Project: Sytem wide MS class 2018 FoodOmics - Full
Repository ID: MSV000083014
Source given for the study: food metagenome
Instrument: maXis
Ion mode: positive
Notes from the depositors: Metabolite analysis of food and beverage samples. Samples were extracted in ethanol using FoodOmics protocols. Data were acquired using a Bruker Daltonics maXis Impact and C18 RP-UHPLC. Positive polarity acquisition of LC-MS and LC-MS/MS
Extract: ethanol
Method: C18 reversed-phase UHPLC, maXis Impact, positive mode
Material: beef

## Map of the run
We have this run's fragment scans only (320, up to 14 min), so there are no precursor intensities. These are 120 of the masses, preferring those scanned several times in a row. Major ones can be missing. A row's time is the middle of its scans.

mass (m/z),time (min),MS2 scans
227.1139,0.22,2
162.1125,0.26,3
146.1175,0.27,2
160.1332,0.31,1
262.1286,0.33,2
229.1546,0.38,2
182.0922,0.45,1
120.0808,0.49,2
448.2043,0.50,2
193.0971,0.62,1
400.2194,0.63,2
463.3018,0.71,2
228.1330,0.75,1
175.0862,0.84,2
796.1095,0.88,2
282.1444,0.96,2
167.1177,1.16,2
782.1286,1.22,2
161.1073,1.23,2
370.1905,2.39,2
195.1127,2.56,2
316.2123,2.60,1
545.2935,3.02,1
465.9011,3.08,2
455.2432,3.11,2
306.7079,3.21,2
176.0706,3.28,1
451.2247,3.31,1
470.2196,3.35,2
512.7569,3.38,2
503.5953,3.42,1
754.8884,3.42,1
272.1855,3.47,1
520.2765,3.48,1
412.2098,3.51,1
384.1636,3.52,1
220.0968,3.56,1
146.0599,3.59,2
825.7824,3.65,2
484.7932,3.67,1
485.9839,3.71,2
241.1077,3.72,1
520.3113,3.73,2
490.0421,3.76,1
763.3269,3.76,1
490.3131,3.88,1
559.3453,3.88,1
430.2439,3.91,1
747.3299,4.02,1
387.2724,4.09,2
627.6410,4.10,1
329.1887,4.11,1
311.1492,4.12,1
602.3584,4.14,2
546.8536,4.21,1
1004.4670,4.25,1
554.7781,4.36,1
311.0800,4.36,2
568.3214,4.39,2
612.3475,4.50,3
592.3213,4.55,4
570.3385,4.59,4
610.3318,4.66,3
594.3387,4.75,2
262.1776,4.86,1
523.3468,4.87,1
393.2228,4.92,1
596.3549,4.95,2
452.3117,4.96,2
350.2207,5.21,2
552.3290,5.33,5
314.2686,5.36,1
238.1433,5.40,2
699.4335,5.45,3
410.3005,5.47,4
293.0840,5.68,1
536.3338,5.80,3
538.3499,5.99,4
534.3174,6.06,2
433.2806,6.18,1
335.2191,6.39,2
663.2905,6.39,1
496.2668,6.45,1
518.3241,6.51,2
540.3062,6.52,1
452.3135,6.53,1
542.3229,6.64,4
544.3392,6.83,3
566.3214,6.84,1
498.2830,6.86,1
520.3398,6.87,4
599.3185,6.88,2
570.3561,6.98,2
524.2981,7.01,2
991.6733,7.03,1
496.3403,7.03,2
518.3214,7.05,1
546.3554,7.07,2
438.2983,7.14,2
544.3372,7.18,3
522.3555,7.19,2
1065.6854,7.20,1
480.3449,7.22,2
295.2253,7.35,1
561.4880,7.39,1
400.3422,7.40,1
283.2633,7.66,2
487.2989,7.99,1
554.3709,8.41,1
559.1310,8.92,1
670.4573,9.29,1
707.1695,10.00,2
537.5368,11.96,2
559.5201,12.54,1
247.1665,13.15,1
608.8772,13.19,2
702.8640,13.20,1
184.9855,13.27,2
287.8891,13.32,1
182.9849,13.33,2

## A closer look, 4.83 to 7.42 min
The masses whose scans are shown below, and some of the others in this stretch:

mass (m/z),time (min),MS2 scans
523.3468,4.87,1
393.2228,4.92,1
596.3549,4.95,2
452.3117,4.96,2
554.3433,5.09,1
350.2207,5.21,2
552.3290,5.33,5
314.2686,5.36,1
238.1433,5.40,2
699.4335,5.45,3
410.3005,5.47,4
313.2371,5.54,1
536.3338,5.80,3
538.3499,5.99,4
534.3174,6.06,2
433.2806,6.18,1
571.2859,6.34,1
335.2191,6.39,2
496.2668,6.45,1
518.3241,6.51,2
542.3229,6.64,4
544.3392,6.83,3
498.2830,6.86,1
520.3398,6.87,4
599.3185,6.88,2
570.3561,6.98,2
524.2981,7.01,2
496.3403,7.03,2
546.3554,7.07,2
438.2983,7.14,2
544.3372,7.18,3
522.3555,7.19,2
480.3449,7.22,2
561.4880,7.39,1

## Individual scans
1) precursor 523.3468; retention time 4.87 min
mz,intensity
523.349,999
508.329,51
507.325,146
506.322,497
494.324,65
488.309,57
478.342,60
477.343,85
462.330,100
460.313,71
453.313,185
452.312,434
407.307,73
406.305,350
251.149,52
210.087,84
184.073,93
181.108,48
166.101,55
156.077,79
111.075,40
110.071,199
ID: Losses from the precursor: NH3 to 506.322, H2O + NH3 to 488.309, CH2O2 to 477.343. No formula scored well. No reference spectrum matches.

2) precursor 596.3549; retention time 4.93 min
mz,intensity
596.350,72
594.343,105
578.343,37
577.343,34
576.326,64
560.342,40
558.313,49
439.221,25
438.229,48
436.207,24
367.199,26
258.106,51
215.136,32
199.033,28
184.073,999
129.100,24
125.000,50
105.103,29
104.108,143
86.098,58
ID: C28H55NO10P+; most likely C28H54NO10P as [M+H]+. No structure assigned. Confidence 0.92.
Chance of each structure for C28H54NO10P [M+H]+:
- CCCCCC(O)C=CC1C(O)CC(O)C1CCCCCCC(=O)OC(CO)COP(=O)([O-])OCC[N+](C)(C)C (in silico): 0.16
- something else: 0.84
Annotated peaks:
- 104.108 C5H14NO+
- 125.000 C2H6O4P+
- 184.073 C5H15NO4P+

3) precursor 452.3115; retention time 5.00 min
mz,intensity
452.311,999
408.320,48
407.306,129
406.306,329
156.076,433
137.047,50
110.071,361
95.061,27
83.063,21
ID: Tentative composition C24H42N3O5+. The call may need more than this one scan. Confidence 0.59.
Chance of each structure for C24H41N3O5 [M+H]+:
- O=C(O)CCCCCCCCCCCCCCCCC(=O)NC(Cc1cnc[nH]1)C(=O)O (in silico): 0.06
- O=C(CCCCCCCC1OC1CCCCCCCCO)NC(Cc1cnc[nH]1)C(=O)O (in silico): 0.04
- something else: 0.90
Annotated peaks:
- 95.061 C5H7N2+
- 110.071 C5H8N3+
- 137.047 C7H7NO2+•
- 406.306 C23H40N3O3+ (loss of CH2O2)
- 452.311 C24H42N3O5+ precursor

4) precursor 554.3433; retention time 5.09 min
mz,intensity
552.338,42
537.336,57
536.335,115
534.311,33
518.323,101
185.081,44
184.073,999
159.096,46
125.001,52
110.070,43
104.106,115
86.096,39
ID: C26H53NO9P+; most likely C26H52NO9P as [M+H]+. No structure assigned. Confidence 0.96. Class: Glycerophospholipids.
Chance of each structure for C26H52NO9P [M+H]+:
- CC(=O)OC(COCCCCCCCCCCCCCCCC(=O)O)COP(=O)([O-])OCC[N+](C)(C)C: 0.09
- something else: 0.91
Annotated peaks:
- 104.106 C5H14NO+
- 184.073 C5H15NO4P+
- 185.081 C9H13O4+
- 518.323 C26H49NO7P+ (loss of 2 H2O)
- 536.335 C26H51NO8P+ (loss of H2O)

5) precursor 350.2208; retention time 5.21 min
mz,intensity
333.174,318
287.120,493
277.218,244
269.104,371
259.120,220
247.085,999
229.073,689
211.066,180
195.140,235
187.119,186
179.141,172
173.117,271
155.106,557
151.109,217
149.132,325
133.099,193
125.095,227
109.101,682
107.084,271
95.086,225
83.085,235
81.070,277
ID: By mass alone: 149.132 C11H17+, 109.101 C8H13+, 95.086 C7H11+, 83.085 C6H11+, 81.070 C6H9+. No formula scored well. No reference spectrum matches.

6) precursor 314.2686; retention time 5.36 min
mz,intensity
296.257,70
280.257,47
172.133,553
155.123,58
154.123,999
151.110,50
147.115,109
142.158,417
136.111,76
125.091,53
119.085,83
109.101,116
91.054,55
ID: Ion formula C18H36NO3+; adduct and structure open. Confidence 0.99.
Annotated peaks:
- 91.054 C7H7+
- 109.101 C8H13+
- 119.085 C9H11+
- 142.158 C9H20N+
- 154.123 C9H16NO+
- 172.133 C9H18NO2+
- 296.257 C18H34NO2+ (loss of H2O)

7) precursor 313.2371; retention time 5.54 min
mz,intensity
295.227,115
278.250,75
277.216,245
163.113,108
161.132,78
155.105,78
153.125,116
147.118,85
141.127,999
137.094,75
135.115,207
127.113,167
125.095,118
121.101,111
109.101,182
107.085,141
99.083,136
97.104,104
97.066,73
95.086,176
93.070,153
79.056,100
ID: Ion formula C18H33O4+; adduct and structure open. Confidence 1.00.
Annotated peaks:
- 93.070 C7H9+
- 95.086 C7H11+
- 97.066 C6H9O+
- 107.085 C8H11+
- 109.101 C8H13+
- 121.101 C9H13+
- 127.113 C8H15O+
- 141.127 C9H17O+
- 147.118 C11H15+
- 161.132 C12H17+
- 277.216 C18H29O2+ (loss of 2 H2O)
- 295.227 C18H31O3+ (loss of H2O)

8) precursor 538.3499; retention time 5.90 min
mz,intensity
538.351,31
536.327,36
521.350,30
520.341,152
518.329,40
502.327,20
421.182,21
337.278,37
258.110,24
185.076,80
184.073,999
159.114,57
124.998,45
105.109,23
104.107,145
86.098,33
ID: C26H53NO8P+; most likely C26H52NO8P as [M+H]+. No structure assigned. Confidence 0.97. Class: Glycerophospholipids.
Annotated peaks:
- 104.107 C5H14NO+
- 184.073 C5H15NO4P+
- 520.341 C26H51NO7P+ (loss of H2O)
- 538.351 C26H53NO8P+ precursor

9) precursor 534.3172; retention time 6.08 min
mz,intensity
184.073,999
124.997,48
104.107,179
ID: Tentatively the lipid PC 18:2 (C26H48NO8P, [M+H]+). Confidence 0.58.
Annotated peaks:
- 104.107 C5H14NO+
- 184.073 C5H15NO4P+

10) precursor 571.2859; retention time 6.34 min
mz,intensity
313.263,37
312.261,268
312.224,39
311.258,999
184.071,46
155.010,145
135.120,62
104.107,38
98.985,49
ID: Tentatively the lipid LPI 16:1 (C25H47O12P, [M+H]+). Confidence 0.62.
Annotated peaks:
- 98.985 H4O4P+
- 155.010 C3H8O5P+
- 311.258 C19H35O3+

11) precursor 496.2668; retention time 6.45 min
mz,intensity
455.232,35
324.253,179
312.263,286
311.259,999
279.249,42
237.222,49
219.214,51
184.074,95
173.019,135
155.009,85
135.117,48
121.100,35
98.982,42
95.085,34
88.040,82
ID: Tentatively the lipid LPS 16:1 (C22H42NO9P, [M+H]+). Confidence 0.65.
Annotated peaks:
- 88.040 C3H6NO2+
- 135.117 C10H15+
- 184.074 C5H15NO4P+
- 237.222 C16H29O+
- 311.259 C19H35O3+
- 324.253 C19H34NO3+

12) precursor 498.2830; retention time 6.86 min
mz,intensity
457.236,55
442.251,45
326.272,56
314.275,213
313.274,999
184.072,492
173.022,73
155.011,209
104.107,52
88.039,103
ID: Tentatively the lipid LPS 16:0 (C22H44NO9P, [M+H]+). Confidence 0.68.
Annotated peaks:
- 88.039 C3H6NO2+
- 104.107 C5H14NO+
- 155.011 C3H8O5P+
- 173.022 C3H10O6P+
- 313.274 C19H37O3+

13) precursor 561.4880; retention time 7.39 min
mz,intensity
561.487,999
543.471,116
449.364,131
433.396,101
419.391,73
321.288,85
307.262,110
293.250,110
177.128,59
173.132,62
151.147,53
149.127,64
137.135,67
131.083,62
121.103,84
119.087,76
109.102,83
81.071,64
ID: Tentative composition C36H65O4+.

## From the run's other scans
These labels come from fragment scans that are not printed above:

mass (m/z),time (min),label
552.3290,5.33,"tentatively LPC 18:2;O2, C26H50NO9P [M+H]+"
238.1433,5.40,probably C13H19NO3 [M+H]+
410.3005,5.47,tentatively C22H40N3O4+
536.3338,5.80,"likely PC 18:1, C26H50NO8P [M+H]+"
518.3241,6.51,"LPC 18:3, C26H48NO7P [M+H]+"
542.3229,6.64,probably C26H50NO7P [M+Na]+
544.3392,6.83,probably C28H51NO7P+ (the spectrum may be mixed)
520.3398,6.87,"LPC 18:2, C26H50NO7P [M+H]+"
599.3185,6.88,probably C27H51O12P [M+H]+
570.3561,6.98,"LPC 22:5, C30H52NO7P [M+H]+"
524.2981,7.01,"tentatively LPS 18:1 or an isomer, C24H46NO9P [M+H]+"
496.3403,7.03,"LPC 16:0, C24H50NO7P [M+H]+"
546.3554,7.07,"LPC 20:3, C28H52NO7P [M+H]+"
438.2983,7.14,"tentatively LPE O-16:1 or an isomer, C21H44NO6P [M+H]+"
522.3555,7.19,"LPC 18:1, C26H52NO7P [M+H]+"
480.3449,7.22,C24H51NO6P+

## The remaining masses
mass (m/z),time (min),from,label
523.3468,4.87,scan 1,unlabelled
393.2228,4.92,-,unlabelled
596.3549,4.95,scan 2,probably C28H54NO10P [M+H]+
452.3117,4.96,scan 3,tentatively C24H42N3O5+
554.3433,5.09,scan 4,probably C26H52NO9P [M+H]+
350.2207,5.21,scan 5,unlabelled
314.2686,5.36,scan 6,C18H36NO3+
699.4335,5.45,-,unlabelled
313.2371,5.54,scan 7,C18H33O4+
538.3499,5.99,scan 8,probably C26H52NO8P [M+H]+
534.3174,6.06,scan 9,"tentatively PC 18:2, C26H48NO8P [M+H]+"
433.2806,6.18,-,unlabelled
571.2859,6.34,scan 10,"tentatively LPI 16:1, C25H47O12P [M+H]+"
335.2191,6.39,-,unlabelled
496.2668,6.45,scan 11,"tentatively LPS 16:1, C22H42NO9P [M+H]+"
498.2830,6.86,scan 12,"tentatively LPS 16:0, C22H44NO9P [M+H]+"
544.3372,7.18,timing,probably [M+Na]+ of the molecule that gives 522.3555 (LPC 18:1)
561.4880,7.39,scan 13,tentatively C36H65O4+

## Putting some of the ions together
- At 7.19 min, 2 masses probably come from one molecule, LPC 18:1 (C26H52NO7P): 522.3555 [M+H]+ and 544.3372 [M+Na]+.